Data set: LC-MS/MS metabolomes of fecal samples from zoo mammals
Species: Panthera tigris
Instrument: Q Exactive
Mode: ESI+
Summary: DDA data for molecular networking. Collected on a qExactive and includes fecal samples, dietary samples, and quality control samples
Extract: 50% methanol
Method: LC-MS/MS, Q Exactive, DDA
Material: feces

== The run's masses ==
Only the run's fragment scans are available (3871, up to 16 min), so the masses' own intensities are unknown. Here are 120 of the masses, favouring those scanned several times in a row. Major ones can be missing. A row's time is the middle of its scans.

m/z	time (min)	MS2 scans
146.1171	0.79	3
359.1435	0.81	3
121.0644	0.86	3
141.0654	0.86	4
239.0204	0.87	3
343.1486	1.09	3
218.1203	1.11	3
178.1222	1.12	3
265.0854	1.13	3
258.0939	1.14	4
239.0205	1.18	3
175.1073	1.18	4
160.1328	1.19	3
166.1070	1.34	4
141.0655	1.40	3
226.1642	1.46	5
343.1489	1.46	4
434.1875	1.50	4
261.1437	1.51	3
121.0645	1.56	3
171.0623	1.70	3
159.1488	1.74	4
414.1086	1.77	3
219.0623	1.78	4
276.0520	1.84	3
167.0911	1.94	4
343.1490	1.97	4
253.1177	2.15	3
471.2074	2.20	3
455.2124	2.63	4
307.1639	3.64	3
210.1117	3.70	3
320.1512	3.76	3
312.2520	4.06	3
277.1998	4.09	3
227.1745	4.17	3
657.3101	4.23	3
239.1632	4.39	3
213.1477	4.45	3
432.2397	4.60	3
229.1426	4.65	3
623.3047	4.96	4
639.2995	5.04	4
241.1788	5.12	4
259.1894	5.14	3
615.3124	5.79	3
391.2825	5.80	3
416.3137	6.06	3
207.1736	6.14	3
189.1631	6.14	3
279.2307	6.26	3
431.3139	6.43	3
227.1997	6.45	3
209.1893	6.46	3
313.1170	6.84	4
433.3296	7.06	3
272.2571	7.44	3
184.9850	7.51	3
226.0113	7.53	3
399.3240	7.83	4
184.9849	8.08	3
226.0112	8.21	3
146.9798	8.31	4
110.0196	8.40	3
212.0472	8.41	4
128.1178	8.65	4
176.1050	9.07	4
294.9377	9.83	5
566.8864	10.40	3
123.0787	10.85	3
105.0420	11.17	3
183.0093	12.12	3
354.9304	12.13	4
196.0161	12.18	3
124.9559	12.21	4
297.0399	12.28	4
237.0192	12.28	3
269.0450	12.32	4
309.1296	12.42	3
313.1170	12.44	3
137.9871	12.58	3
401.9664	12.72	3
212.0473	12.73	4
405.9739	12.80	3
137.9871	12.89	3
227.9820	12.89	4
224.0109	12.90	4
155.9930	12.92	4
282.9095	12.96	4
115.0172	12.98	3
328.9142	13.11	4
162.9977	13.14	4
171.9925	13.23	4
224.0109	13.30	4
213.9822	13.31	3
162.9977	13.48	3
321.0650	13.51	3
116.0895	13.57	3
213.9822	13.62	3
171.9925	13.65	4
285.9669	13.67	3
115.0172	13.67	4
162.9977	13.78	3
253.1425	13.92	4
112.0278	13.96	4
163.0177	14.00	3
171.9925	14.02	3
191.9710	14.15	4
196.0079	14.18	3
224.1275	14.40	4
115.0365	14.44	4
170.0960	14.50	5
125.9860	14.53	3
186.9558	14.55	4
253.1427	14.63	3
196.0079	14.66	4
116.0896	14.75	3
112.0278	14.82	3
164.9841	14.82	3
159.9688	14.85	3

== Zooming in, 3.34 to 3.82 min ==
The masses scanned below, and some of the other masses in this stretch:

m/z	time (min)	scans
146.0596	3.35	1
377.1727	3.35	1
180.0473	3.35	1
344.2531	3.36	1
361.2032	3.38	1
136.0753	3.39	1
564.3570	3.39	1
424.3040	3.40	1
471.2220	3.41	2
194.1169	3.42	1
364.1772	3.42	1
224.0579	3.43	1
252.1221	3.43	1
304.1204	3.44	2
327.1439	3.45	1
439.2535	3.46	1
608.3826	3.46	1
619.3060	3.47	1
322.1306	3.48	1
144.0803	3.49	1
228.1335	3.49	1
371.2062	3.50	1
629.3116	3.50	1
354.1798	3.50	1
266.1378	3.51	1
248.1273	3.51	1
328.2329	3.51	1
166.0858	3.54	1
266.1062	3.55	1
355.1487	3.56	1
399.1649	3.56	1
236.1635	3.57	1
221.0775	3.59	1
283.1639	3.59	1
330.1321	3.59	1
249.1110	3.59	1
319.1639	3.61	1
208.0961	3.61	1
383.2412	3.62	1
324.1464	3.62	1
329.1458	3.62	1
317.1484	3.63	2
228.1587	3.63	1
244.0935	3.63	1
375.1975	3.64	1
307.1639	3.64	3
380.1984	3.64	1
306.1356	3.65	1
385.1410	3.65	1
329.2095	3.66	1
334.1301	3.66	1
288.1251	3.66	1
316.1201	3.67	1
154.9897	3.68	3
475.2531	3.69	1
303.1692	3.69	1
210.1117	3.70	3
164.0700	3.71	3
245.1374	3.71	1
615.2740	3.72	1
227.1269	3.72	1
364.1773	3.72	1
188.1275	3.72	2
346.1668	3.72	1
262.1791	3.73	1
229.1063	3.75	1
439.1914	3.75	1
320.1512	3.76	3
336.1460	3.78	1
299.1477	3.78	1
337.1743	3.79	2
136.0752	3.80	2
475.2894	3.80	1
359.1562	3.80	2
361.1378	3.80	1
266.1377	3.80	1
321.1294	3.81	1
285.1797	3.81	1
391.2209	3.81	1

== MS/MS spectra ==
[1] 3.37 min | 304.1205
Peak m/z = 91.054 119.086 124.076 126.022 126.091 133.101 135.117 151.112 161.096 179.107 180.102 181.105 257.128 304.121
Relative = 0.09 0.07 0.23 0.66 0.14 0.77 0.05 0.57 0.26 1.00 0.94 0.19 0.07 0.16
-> A weak lead: FA 11:3;O amide of taurine, C13H21NO5S, [M+H]+.
Fragment ions: 304.121: C13H22NO5S+ (precursor); 180.102: C10H14NO2+; 179.107: C11H15O2+; 161.096: C11H13O+; 151.112: C10H15O+; 135.117: C10H15+; 133.101: C10H13+; 126.091: C7H12NO+; 126.022: C2H8NO3S+; 124.076: C7H10NO+; 119.086: C9H11+; 91.054: C7H7+

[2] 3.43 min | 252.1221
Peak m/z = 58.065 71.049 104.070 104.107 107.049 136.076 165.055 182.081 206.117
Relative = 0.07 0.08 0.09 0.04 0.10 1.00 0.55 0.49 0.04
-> Neutral formula C13H17NO4 ([M+H]+); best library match Tyr-C4:0, SMILES CCCC(=O)NC(Cc1ccc(O)cc1)C(=O)O.
Fragment ions: 206.117: C12H16NO2+ (CH2O2 lost); 182.081: C9H12NO3+ (*NC(Cc1ccc(O)cc1)C(=O)O); 165.055: C9H9O3+ (*C(Cc1ccc(O)cc1)C(=O)O); 136.076: C8H10NO+ tyrosine immonium; 71.049: C4H7O+ (*C(=O)CCC)

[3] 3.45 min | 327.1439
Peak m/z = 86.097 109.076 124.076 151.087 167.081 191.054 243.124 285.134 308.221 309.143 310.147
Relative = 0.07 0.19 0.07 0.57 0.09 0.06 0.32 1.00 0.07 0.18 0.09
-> Best ion formula, uncertain: C17H19N4O3+.
Possible structures for C17H18N4O3 [M+H]+ (probability): N-[4-[(4-acetamidophenyl)carbamoylamino]phenyl]acetamide, CC(=O)Nc1ccc(NC(=O)Nc2ccc(NC(C)=O)cc2)cc1 0.39; other 0.61
Fragment ions: 285.134: C15H17N4O2+ (C2H2O lost); 243.124: C13H15N4O+ (C4H4O2 lost); 167.081: C8H11N2O2+; 151.087: C8H11N2O+; 124.076: C7H10NO+; 109.076: C6H9N2+; 86.097: C5H12N+

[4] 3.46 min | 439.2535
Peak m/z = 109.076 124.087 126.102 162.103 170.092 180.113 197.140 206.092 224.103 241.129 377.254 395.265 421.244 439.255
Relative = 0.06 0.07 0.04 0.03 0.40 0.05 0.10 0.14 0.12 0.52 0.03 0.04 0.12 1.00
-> Likely formula C21H34N4O6 ([M+H]+, ion C21H35N4O6+).
Fragment ions: 439.255: C21H35N4O6+ (precursor); 421.244: C21H33N4O5+ (H2O lost); 395.265: C20H35N4O4+ (CO2 lost); 377.254: C20H33N4O3+ (CH2O3 lost); 241.129: C10H17N4O3+; 224.103: C10H14N3O3+; 206.092: C10H12N3O2+; 197.140: C9H17N4O+; 180.113: C9H14N3O+; 170.092: C7H12N3O2+; 162.103: C9H12N3+; 126.102: C6H12N3+; 124.087: C6H10N3+; 109.076: C6H9N2+

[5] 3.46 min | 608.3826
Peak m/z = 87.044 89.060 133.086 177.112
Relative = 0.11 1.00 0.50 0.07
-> [M+NH4]+ of C26H54O14. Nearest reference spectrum HO-PEG13-OH, OCCOCCOCCOCCOCCOCCOCCOCCOCCOCCOCCOCCOCCO; the fit is partial, so an isomer is as likely.
Fragment ions: 177.112: C8H17O4+; 133.086: C6H13O3+; 89.060: C4H9O2+; 87.044: C4H7O2+

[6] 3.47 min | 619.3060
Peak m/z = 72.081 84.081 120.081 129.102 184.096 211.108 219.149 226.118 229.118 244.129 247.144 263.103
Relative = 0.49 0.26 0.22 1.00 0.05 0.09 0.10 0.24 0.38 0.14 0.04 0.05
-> Likely formula C29H42N6O9 ([M+H]+, ion C29H43N6O9+).
Fragment ions: 247.144: C14H19N2O2+; 244.129: C10H18N3O4+; 229.118: C10H17N2O4+; 226.118: C10H16N3O3+; 219.149: C13H19N2O+; 211.108: C10H15N2O3+; 184.096: C9H14NO3+; 129.102: C6H13N2O+; 120.081: C8H10N+; 84.081: C5H10N+; 72.081: C4H10N+

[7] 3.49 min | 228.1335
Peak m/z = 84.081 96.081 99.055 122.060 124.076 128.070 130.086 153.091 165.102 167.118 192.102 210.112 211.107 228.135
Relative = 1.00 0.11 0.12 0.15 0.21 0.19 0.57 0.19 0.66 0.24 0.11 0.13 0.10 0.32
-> Ion formula C10H18N3O3+; adduct and structure open. Class: Carboxylic acids and derivatives.
Fragment ions: 228.135: C10H18N3O3+ (precursor); 211.107: C10H15N2O3+ (NH3 lost); 167.118: C9H15N2O+ (CH3NO2 lost); 165.102: C9H13N2O+ (CH5NO2 lost); 153.091: C9H13O2+ (CH5N3O lost); 130.086: C6H12NO2+ (C4H6N2O lost); 128.070: C6H10NO2+; 124.076: C7H10NO+; 122.060: C7H8NO+; 99.055: C4H7N2O+; 96.081: C6H10N+; 84.081: C5H10N+

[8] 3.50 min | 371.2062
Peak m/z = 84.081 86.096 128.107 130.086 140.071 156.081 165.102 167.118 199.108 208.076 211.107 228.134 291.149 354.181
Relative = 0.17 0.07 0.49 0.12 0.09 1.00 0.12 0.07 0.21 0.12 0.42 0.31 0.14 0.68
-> Likely formula C20H26N4O3 ([M+H]+, ion C20H27N4O3+). Class: Carboxylic acids and derivatives.
Fragment ions: 354.181: C20H24N3O3+ (NH3 lost); 291.149: C19H19N2O+; 228.134: C10H18N3O3+; 211.107: C10H15N2O3+; 208.076: C14H10NO+; 199.108: C9H15N2O3+; 167.118: C9H15N2O+; 165.102: C9H13N2O+; 156.081: C11H10N+; 140.071: C7H10NO2+; 130.086: C6H12NO2+; 128.107: C7H14NO+; 86.096: C5H12N+; 84.081: C5H10N+

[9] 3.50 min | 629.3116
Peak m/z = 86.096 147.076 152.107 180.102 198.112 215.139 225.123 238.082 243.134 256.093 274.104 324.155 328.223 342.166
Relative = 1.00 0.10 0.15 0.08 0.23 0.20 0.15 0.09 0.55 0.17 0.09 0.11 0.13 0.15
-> Appears at about the same time as scan 5, and the two masses fit one molecule, C26H54O14, as [M+NH4]+ there and [M+K]+ here. Going by this scan only: Likely formula C27H44N6O11 ([M+H]+, ion C27H45N6O11+).
Fragment ions: 342.166: C15H24N3O6+; 328.223: C16H30N3O4+; 324.155: C15H22N3O5+; 274.104: C10H16N3O6+; 256.093: C10H14N3O5+; 243.134: C11H19N2O4+; 238.082: C10H12N3O4+; 225.123: C11H17N2O3+; 215.139: C10H19N2O3+; 198.112: C10H16NO3+; 180.102: C10H14NO2+; 152.107: C9H14NO+; 147.076: C5H11N2O3+; 86.096: C5H12N+

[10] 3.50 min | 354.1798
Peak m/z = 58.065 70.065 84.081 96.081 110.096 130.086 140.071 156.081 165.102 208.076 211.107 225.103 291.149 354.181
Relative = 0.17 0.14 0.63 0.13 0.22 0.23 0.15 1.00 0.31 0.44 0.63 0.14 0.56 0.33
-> Elutes with scan 8, and the two masses fit one molecule, C20H26N4O3, as [M+H]+ there and [M+H-NH3]+ here. That would make the ion C20H24N3O3+.
Fragment ions: 354.181: C20H24N3O3+ (precursor); 291.149: C19H19N2O+ (CH5NO2 lost); 225.103: C14H13N2O+; 211.107: C10H15N2O3+; 208.076: C14H10NO+; 165.102: C9H13N2O+; 156.081: C11H10N+; 140.071: C7H10NO2+; 130.086: C6H12NO2+; 110.096: C7H12N+; 96.081: C6H10N+; 84.081: C5H10N+; 70.065: C4H8N+; 58.065: C3H8N+

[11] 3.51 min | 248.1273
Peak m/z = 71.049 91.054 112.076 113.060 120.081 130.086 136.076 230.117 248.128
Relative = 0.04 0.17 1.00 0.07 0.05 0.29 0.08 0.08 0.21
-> Ion formula C14H18NO3+; adduct and structure open. Class: Benzene and substituted derivatives.
Fragment ions: 248.128: C14H18NO3+ (precursor); 230.117: C14H16NO2+ (H2O lost); 136.076: C8H10NO+; 130.086: C6H12NO2+; 120.081: C8H10N+; 113.060: C6H9O2+; 112.076: C6H10NO+; 91.054: C7H7+; 71.049: C4H7O+

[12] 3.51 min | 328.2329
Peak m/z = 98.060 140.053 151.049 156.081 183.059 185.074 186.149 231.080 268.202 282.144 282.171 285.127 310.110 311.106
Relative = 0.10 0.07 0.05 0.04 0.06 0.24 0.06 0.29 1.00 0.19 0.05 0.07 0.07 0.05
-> Small ions: 98.060 C5H8NO+.

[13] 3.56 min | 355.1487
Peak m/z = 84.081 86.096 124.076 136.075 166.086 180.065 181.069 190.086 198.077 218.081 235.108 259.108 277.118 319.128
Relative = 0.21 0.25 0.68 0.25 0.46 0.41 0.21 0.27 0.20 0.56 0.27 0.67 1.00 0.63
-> Likely formula C16H22N2O7 ([M+H]+, ion C16H23N2O7+).
Possible structures for C16H22N2O7 [M+H]+ (probability): O=C(CNc1ccccc1N1CCOCC1=O)C(O)C(O)C(O)CO (in silico) 0.12; O=C(CNc1ccc(N2CCOCC2=O)cc1)C(O)C(O)C(O)CO (in silico) 0.07; other 0.81
Fragment ions: 319.128: C16H19N2O5+ (2 H2O lost); 277.118: C14H17N2O4+ (C2H6O3 lost); 259.108: C14H15N2O3+; 235.108: C12H15N2O3+; 218.081: C12H12NO3+; 198.077: C9H12NO4+; 190.086: C11H12NO2+; 180.065: C9H10NO3+; 166.086: C9H12NO2+; 136.075: C8H10NO+; 124.076: C7H10NO+; 86.096: C5H12N+; 84.081: C5H10N+

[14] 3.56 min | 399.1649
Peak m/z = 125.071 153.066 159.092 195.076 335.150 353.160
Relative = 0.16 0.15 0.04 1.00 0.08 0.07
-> Likely formula C20H22N4O5 ([M+H]+, ion C20H23N4O5+). Class: Carboxylic acids and derivatives.
Possible structures for C20H22N4O5 [M+H]+ (probability): O=C(CC1NC(=O)C2CCCN2C1=O)NC(Cc1c[nH]c2ccccc12)C(=O)O (in silico) 0.21; other 0.79
Fragment ions: 353.160: C19H21N4O3+ (CH2O2 lost); 335.150: C19H19N4O2+ (CH2O2 + H2O lost); 195.076: C9H11N2O3+; 159.092: C10H11N2+; 153.066: C7H9N2O2+; 125.071: C6H9N2O+

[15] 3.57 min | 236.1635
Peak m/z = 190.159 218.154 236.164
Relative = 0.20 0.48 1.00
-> Ion formula C14H22NO2+; adduct and structure open.
Fragment ions: 236.164: C14H22NO2+ (precursor); 218.154: C14H20NO+ (H2O lost); 190.159: C13H20N+ (CH2O2 lost)

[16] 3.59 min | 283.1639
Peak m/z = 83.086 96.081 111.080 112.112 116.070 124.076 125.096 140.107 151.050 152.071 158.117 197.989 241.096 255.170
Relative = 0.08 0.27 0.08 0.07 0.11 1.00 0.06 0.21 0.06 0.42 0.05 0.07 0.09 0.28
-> Mass differences fit CO to 255.170. Formula candidates: C14H23N2O4+, score 0.61. The first would be C14H22N2O4 as [M+H]+. If C14H23N2O4+: assigned product ions: 255.170 C13H23N2O3+, 158.117 C8H16NO2+, 152.071 C8H10NO2+, 151.050 C7H7N2O2+, 140.107 C8H14NO+, 125.096 C8H13O+, 124.076 C7H10NO+, 116.070 C5H10NO2+, 112.112 C7H14N+, 111.080 C7H11O+, 96.081 C6H10N+, 83.086 C6H11+.

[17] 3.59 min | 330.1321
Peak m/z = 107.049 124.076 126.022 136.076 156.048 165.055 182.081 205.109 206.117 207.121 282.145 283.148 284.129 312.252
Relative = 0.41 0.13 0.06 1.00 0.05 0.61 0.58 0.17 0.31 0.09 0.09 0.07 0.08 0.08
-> Likely formula C18H19NO5 ([M+H]+, ion C18H20NO5+). Class: Carboxylic acids and derivatives.
Possible structures for C18H19NO5 [M+H]+ (probability): O=C(CCc1ccc(O)cc1)NC(Cc1ccc(O)cc1)C(=O)O (in silico) 0.15; other 0.85
Fragment ions: 284.129: C17H18NO3+ (CH2O2 lost); 206.117: C12H16NO2+; 205.109: C12H15NO2+•; 182.081: C9H12NO3+; 165.055: C9H9O3+; 136.076: C8H10NO+; 124.076: C7H10NO+; 107.049: C7H7O+

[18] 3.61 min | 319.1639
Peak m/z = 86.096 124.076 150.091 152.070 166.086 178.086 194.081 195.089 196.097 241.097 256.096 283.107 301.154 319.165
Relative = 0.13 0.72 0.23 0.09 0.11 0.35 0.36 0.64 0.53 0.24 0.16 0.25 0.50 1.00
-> Ion formula C17H23N2O4+; adduct and structure open.
Fragment ions: 319.165: C17H23N2O4+ (precursor); 301.154: C17H21N2O3+ (H2O lost); 256.096: C15H14NO3+; 241.097: C14H13N2O2+; 196.097: C10H14NO3+; 195.089: C10H13NO3+•; 194.081: C10H12NO3+; 178.086: C10H12NO2+; 166.086: C9H12NO2+; 152.070: C8H10NO2+; 150.091: C9H12NO+; 124.076: C7H10NO+; 86.096: C5H12N+

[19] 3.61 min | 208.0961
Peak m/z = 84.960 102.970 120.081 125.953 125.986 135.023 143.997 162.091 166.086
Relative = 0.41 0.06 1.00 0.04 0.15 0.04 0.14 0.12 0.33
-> [M+H]+ of C11H13NO3: N-acetylphenylalanine, CC(=O)NC(Cc1ccccc1)C(=O)O. Class: Carboxylic acids and derivatives.
Possible structures for C11H13NO3 [M+H]+ (probability): N-acetylphenylalanine, CC(=O)NC(Cc1ccccc1)C(=O)O 0.93; other 0.07
Fragment ions: 166.086: C9H12NO2+ (C2H2O lost); 162.091: C10H12NO+ (CH2O2 lost); 120.081: C8H10N+ phenylalanine immonium

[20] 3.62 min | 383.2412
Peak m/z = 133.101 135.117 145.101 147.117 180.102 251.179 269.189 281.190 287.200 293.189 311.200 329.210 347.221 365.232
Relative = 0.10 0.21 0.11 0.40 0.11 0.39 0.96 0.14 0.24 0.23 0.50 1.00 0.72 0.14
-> Ion formula C21H35O6+; adduct and structure open. Class: Steroids and steroid derivatives.
Fragment ions: 365.232: C21H33O5+ (H2O lost); 347.221: C21H31O4+ (2 H2O lost); 329.210: C21H29O3+ (3 H2O lost); 311.200: C21H27O2+; 293.189: C21H25O+; 287.200: C19H27O2+; 281.190: C20H25O+; 269.189: C19H25O+; 251.179: C19H23+; 147.117: C11H15+; 145.101: C11H13+; 135.117: C10H15+; 133.101: C10H13+

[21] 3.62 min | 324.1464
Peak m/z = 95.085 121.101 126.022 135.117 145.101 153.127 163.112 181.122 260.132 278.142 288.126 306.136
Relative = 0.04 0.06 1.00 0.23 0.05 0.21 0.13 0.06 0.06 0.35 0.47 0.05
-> Likely formula C13H25NO6S ([M+H]+, ion C13H26NO6S+).
Possible structures for C13H25NO6S [M+H]+ (probability): O=C(O)CCCCCCCCCC(=O)NCCS(=O)(=O)O (in silico) 0.18; other 0.82
Fragment ions: 306.136: C13H24NO5S+ (H2O lost); 288.126: C13H22NO4S+ (2 H2O lost); 278.142: C12H24NO4S+ (CH2O2 lost); 260.132: C12H22NO3S+ (CH2O2 + H2O lost); 181.122: C11H17O2+; 163.112: C11H15O+; 153.127: C10H17O+; 145.101: C11H13+; 135.117: C10H15+; 126.022: C2H8NO3S+; 121.101: C9H13+; 95.085: C7H11+

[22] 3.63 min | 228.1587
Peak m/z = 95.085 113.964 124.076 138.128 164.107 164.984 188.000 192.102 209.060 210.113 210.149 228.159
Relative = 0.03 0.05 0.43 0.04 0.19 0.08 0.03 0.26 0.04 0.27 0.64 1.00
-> Ion formula C12H22NO3+; adduct and structure open.
Fragment ions: 228.159: C12H22NO3+ (precursor); 210.149: C12H20NO2+ (H2O lost); 164.107: C10H14NO+; 138.128: C9H16N+ (C3H6O3 lost); 124.076: C7H10NO+; 95.085: C7H11+

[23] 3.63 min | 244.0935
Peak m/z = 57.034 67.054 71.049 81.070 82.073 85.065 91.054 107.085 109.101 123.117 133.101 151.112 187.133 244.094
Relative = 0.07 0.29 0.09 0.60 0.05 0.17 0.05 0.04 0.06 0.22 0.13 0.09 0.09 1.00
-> Small ions: 151.112 C10H15O+, 133.101 C10H13+, 109.101 C8H13+, 107.085 C8H11+, 91.054 C7H7+, 85.065 C5H9O+, 81.070 C6H9+, 71.049 C4H7O+, 67.054 C5H7+, 57.034 C3H5O+.

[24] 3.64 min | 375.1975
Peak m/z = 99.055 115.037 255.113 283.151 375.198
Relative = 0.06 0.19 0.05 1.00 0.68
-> Best ion formula, uncertain: C16H32NaO8+.
Fragment ions: 375.198: C16H32NaO8+ (precursor); 283.151: C13H24NaO5+ (C3H8O3 lost); 115.037: C3H8NaO3+

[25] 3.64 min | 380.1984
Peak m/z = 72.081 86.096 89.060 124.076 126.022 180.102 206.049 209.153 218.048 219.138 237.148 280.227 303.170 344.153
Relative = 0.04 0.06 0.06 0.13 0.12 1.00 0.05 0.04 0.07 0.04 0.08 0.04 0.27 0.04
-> Small ions: 124.076 C7H10NO+, 89.060 C4H9O2+, 86.096 C5H12N+. Formula candidates: C19H30N3O3S+, score 0.48.

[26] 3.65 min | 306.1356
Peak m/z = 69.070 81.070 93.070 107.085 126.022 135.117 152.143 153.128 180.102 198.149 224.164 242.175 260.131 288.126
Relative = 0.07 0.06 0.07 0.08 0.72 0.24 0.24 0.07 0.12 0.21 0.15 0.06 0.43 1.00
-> Elutes with scan 21, and together they fit one molecule, C13H25NO6S, as [M+H]+ there and [M+H-H2O]+ here. The ion is then C13H24NO5S+.
Fragment ions: 288.126: C13H22NO4S+ (H2O lost); 260.131: C12H22NO3S+ (CH2O2 lost); 242.175: C13H24NO3+ (O2S lost); 224.164: C13H22NO2+ (H2O3S lost); 198.149: C11H20NO2+; 180.102: C10H14NO2+; 153.128: C10H17O+; 152.143: C10H18N+; 135.117: C10H15+; 126.022: C2H8NO3S+; 107.085: C8H11+; 93.070: C7H9+; 81.070: C6H9+; 69.070: C5H9+

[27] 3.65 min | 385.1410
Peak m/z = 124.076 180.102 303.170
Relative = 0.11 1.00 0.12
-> Formula candidates: C17H25N2O6S+, score 0.64. The first would be C17H24N2O6S as [M+H]+. If C17H25N2O6S+: assigned product ions: 303.170 C17H23N2O3+, 180.102 C10H14NO2+, 124.076 C7H10NO+.

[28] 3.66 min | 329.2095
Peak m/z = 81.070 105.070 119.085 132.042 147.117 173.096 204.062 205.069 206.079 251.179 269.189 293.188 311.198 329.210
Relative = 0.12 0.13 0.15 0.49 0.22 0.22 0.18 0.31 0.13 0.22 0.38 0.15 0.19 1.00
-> Ion formula C21H29O3+; adduct and structure open.
Possible structures (probability): Tetrahydrocortisone, CC12CCC(O)CC1CCC1C2C(=O)CC2(C)C1CCC2(O)C(=O)CO as [M+H-2H2O]+ 0.07; CC(=O)C1=CCC2C3CC(=O)C4(O)CC=CCC4(C)C3CCC12C as [M+H]+ 0.03; other 0.90
Fragment ions: 329.210: C21H29O3+ (precursor); 269.189: C19H25O+ (C2H4O2 lost); 251.179: C19H23+ (C2H6O3 lost); 173.096: C12H13O+; 147.117: C11H15+; 119.085: C9H11+; 105.070: C8H9+; 81.070: C6H9+

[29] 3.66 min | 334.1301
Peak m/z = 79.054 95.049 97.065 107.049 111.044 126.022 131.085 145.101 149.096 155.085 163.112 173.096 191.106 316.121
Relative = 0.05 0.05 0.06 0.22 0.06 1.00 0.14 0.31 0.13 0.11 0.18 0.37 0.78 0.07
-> Likely formula C14H23NO6S ([M+H]+, ion C14H24NO6S+).
Fragment ions: 316.121: C14H22NO5S+ (H2O lost); 191.106: C12H15O2+; 173.096: C12H13O+; 163.112: C11H15O+; 155.085: C12H11+; 149.096: C10H13O+; 145.101: C11H13+; 131.085: C10H11+; 126.022: C2H8NO3S+; 111.044: C6H7O2+; 107.049: C7H7O+; 97.065: C6H9O+; 95.049: C6H7O+; 79.054: C6H7+

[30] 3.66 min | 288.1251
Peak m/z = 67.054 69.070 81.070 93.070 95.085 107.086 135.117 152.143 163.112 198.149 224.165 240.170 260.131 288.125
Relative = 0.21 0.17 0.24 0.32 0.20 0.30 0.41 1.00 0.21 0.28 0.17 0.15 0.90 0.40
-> Elutes with scan 21, and together they fit one molecule, C13H25NO6S, as [M+H]+ there and [M+H-2H2O]+ here. The ion is then C13H22NO4S+.
Fragment ions: 288.125: C13H22NO4S+ (precursor); 260.131: C12H22NO3S+ (CO lost); 224.165: C13H22NO2+ (O2S lost); 198.149: C11H20NO2+ (C2H2O2S lost); 163.112: C11H15O+; 152.143: C10H18N+; 135.117: C10H15+; 107.086: C8H11+; 95.085: C7H11+; 93.070: C7H9+; 81.070: C6H9+; 69.070: C5H9+; 67.054: C5H7+

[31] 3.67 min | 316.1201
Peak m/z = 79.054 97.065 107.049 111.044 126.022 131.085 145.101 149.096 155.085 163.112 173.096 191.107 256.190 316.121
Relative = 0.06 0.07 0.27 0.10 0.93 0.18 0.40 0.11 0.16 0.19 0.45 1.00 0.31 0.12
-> Appears at about the same time as scan 29, and the two masses fit one molecule, C14H23NO6S, as [M+H]+ there and [M+H-H2O]+ here. The ion is then C14H22NO5S+.
Fragment ions: 316.121: C14H22NO5S+ (precursor); 191.107: C12H15O2+; 173.096: C12H13O+; 163.112: C11H15O+; 155.085: C12H11+; 149.096: C10H13O+; 145.101: C11H13+; 131.085: C10H11+; 126.022: C2H8NO3S+; 111.044: C6H7O2+; 107.049: C7H7O+; 97.065: C6H9O+; 79.054: C6H7+

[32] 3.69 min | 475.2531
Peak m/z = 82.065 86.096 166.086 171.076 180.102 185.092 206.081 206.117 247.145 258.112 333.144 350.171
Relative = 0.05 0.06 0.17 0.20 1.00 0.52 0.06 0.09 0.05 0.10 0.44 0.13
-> Likely formula C24H34N4O6 ([M+H]+, ion C24H35N4O6+).
Fragment ions: 350.171: C17H24N3O5+; 333.144: C17H21N2O5+; 258.112: C15H16NO3+; 247.145: C14H19N2O2+; 206.117: C12H16NO2+; 206.081: C11H12NO3+; 185.092: C8H13N2O3+; 180.102: C10H14NO2+; 171.076: C7H11N2O3+; 166.086: C9H12NO2+; 86.096: C5H12N+; 82.065: C5H8N+

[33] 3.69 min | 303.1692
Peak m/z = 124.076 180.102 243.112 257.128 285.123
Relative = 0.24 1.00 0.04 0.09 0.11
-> Best ion formula, uncertain: C17H23N2O3+.
Fragment ions: 257.128: C15H17N2O2+ (C2H6O lost); 243.112: C14H15N2O2+ (C3H8O lost); 180.102: C10H14NO2+; 124.076: C7H10NO+

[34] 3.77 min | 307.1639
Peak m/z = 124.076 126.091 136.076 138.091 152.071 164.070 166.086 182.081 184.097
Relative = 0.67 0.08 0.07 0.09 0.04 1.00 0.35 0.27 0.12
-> Likely formula C16H22N2O4 ([M+H]+, ion C16H23N2O4+). This scan alone may not settle the call.
Possible structures for C16H22N2O4 [M+H]+ (probability): CC(=O)NCCCC(NC(=O)CCc1ccccc1)C(=O)O (in silico) 0.12; other 0.88
Fragment ions: 184.097: C9H14NO3+; 182.081: C9H12NO3+; 166.086: C9H12NO2+; 164.070: C9H10NO2+; 152.071: C8H10NO2+; 138.091: C8H12NO+; 136.076: C8H10NO+; 126.091: C7H12NO+; 124.076: C7H10NO+

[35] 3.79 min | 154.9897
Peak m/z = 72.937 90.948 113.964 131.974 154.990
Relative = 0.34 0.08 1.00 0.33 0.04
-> Reads as inorganic or metal-containing ion.

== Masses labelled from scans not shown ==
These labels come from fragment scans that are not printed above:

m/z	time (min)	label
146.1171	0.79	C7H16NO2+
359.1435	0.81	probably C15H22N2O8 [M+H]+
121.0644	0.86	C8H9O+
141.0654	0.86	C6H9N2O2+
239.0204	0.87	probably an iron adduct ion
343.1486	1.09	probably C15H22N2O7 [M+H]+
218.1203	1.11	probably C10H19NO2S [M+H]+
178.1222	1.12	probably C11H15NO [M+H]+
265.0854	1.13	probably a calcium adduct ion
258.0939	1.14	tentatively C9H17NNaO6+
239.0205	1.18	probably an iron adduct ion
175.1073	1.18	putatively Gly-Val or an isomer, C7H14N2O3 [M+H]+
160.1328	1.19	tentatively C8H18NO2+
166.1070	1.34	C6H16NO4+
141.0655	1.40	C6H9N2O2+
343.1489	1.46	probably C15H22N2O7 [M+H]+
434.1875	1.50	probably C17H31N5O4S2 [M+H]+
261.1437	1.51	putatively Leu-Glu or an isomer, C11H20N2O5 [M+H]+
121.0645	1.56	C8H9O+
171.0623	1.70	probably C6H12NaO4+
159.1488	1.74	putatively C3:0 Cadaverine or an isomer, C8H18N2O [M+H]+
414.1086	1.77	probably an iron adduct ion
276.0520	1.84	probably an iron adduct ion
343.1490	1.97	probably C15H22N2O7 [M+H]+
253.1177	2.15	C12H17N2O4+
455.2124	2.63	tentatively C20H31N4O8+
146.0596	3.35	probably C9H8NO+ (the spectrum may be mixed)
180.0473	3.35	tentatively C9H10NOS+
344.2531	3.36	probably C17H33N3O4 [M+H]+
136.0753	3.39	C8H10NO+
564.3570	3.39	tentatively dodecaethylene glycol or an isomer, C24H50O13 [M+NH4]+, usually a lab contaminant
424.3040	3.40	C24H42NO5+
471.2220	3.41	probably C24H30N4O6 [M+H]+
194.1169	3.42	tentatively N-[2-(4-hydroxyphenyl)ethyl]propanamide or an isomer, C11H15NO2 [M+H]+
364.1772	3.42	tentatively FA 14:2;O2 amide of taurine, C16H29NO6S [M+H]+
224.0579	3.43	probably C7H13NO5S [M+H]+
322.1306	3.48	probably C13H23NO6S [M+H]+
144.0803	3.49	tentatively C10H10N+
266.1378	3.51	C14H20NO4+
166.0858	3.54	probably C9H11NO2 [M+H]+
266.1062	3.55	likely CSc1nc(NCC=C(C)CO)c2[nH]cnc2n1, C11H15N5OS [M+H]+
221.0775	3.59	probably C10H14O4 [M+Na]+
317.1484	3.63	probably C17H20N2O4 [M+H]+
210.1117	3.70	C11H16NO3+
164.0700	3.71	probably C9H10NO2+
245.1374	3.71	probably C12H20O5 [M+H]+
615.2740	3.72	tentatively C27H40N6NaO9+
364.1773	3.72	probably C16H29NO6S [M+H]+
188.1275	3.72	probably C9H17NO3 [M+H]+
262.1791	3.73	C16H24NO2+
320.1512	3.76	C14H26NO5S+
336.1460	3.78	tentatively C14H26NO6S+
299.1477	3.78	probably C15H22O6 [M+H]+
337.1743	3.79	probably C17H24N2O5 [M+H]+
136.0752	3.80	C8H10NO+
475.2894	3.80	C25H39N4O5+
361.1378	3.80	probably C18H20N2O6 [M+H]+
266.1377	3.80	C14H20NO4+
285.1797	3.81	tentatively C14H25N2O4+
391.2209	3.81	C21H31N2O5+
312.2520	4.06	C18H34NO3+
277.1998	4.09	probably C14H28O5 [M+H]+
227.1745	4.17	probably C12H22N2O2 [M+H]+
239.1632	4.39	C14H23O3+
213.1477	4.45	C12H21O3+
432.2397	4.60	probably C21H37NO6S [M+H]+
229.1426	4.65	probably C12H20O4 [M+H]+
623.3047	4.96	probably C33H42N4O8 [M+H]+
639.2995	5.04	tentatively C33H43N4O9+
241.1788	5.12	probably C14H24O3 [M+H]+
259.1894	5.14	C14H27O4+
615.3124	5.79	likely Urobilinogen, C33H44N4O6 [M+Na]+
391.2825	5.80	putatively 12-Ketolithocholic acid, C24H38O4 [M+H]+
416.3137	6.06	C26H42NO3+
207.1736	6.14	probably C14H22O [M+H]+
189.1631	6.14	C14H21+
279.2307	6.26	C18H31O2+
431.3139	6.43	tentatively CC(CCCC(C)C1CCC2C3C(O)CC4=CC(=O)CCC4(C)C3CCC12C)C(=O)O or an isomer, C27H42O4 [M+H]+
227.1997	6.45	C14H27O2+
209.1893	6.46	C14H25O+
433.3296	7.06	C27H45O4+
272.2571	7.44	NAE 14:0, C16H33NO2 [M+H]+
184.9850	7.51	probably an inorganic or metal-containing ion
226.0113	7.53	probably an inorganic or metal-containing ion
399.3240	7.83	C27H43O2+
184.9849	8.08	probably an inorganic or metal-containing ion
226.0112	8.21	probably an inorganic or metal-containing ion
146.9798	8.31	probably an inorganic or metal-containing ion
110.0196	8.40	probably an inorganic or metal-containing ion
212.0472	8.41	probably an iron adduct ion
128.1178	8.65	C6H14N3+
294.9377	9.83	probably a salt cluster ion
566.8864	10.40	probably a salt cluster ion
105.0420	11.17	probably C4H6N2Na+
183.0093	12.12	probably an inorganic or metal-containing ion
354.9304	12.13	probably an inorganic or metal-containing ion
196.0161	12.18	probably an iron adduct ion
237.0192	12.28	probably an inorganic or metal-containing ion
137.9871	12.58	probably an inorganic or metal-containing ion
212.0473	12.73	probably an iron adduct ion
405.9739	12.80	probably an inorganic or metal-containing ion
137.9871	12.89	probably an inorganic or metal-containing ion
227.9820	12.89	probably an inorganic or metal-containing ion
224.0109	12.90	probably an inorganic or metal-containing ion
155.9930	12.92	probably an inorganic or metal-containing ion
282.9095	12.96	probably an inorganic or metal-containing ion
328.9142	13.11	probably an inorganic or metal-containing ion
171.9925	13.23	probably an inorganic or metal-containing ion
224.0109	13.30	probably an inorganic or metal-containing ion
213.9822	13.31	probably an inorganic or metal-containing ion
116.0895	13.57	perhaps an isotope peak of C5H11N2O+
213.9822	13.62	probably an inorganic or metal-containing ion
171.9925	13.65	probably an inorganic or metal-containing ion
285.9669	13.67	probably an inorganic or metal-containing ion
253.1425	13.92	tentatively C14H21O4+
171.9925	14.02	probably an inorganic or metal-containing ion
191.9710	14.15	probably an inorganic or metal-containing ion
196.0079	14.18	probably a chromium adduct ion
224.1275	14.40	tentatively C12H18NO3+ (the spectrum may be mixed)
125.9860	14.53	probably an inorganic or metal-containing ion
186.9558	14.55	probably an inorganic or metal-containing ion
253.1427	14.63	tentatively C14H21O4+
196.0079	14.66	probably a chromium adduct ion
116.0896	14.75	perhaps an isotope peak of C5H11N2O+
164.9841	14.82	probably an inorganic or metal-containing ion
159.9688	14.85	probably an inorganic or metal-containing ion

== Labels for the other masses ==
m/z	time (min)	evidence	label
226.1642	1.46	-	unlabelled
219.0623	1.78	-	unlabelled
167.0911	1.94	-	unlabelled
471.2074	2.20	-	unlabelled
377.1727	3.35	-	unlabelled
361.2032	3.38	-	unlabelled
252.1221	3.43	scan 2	putatively Tyr-C4:0, C13H17NO4 [M+H]+
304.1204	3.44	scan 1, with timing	tentatively FA 11:3;O amide of taurine, C13H21NO5S [M+H]+, though it may just be [M+H-H2O]+ of the molecule that gives 322.1306 (C13H23NO6S)
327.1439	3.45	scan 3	tentatively C17H19N4O3+
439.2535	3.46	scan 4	probably C21H34N4O6 [M+H]+
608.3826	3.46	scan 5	tentatively HO-PEG13-OH or an isomer, C26H54O14 [M+NH4]+, usually a lab contaminant
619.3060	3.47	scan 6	probably C29H42N6O9 [M+H]+
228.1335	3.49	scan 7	C10H18N3O3+
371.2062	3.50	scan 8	probably C20H26N4O3 [M+H]+
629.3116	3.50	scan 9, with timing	probably C27H44N6O11 [M+H]+, though it may just be [M+K]+ of the molecule that gives 608.3826 (tentatively HO-PEG13-OH or an isomer), usually a lab contaminant
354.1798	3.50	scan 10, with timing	probably [M+H-NH3]+ of the molecule that gives 371.2062 (C20H26N4O3)
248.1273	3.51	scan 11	C14H18NO3+
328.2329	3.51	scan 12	unlabelled
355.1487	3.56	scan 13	probably C16H22N2O7 [M+H]+
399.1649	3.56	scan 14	probably C20H22N4O5 [M+H]+
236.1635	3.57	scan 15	C14H22NO2+
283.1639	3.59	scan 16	unlabelled
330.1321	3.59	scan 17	probably C18H19NO5 [M+H]+
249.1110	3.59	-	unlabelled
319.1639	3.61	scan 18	C17H23N2O4+
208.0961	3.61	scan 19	N-acetylphenylalanine, C11H13NO3 [M+H]+
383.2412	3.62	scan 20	C21H35O6+
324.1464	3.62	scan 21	probably C13H25NO6S [M+H]+
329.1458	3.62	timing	probably [M+Na]+ of the molecule that gives 307.1639 (C16H22N2O4)
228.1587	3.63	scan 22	C12H22NO3+
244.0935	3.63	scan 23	unlabelled
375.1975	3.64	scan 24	tentatively C16H32NaO8+
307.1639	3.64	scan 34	probably C16H22N2O4 [M+H]+
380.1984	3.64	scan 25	unlabelled
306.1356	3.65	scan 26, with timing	probably [M+H-H2O]+ of the molecule that gives 324.1464 (C13H25NO6S)
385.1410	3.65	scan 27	unlabelled
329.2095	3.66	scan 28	C21H29O3+
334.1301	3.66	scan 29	probably C14H23NO6S [M+H]+
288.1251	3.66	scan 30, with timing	probably [M+H-2H2O]+ of the molecule that gives 324.1464 (C13H25NO6S)
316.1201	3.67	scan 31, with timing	probably [M+H-H2O]+ of the molecule that gives 334.1301 (C14H23NO6S)
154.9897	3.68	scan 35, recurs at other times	probably an inorganic or metal-containing ion (perhaps background, or a peak's tail)
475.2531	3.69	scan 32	probably C24H34N4O6 [M+H]+
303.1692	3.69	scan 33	tentatively C17H23N2O3+
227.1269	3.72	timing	probably [M+H-H2O]+ of the molecule that gives 245.1374 (C12H20O5)
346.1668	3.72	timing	probably [M+H-H2O]+ of the molecule that gives 364.1773 (C16H29NO6S)
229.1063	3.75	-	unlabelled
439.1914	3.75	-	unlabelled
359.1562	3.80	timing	probably [M+Na]+ of the molecule that gives 337.1743 (C17H24N2O5)
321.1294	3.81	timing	probably [M+Na]+ of the molecule that gives 299.1477 (C15H22O6)
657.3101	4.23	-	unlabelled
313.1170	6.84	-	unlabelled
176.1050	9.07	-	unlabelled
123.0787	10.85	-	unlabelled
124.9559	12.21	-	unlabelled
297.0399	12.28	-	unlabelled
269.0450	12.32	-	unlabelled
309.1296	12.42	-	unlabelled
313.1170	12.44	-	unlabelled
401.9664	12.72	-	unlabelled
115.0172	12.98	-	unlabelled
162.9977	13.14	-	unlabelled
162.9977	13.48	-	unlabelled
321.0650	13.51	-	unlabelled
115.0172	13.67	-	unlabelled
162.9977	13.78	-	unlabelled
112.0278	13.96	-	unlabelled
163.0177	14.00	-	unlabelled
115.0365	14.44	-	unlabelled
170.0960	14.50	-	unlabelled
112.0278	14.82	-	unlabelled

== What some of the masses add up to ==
- At 3.50 min, 2 masses probably come from one molecule, C20H26N4O3: 371.2062 [M+H]+ and 354.1798 [M+H-NH3]+.
- At 3.62 min, 3 masses probably come from one molecule, C13H25NO6S: 324.1464 [M+H]+, 306.1356 [M+H-H2O]+ and 288.1251 [M+H-2H2O]+.
- At 3.64 min, 2 masses probably come from one molecule, C16H22N2O4: 307.1639 [M+H]+ and 329.1458 [M+Na]+.
- At 3.66 min, 2 masses probably come from one molecule, C14H23NO6S: 334.1301 [M+H]+ and 316.1201 [M+H-H2O]+.
- At 3.71 min, 2 masses probably come from one molecule, C12H20O5: 245.1374 [M+H]+ and 227.1269 [M+H-H2O]+.
- At 3.72 min, 2 masses probably come from one molecule, C16H29NO6S: 364.1773 [M+H]+ and 346.1668 [M+H-H2O]+.
- At 3.78 min, 2 masses probably come from one molecule, C15H22O6: 299.1477 [M+H]+ and 321.1294 [M+Na]+.
- At 3.79 min, 2 masses probably come from one molecule, C17H24N2O5: 337.1743 [M+H]+ and 359.1562 [M+Na]+.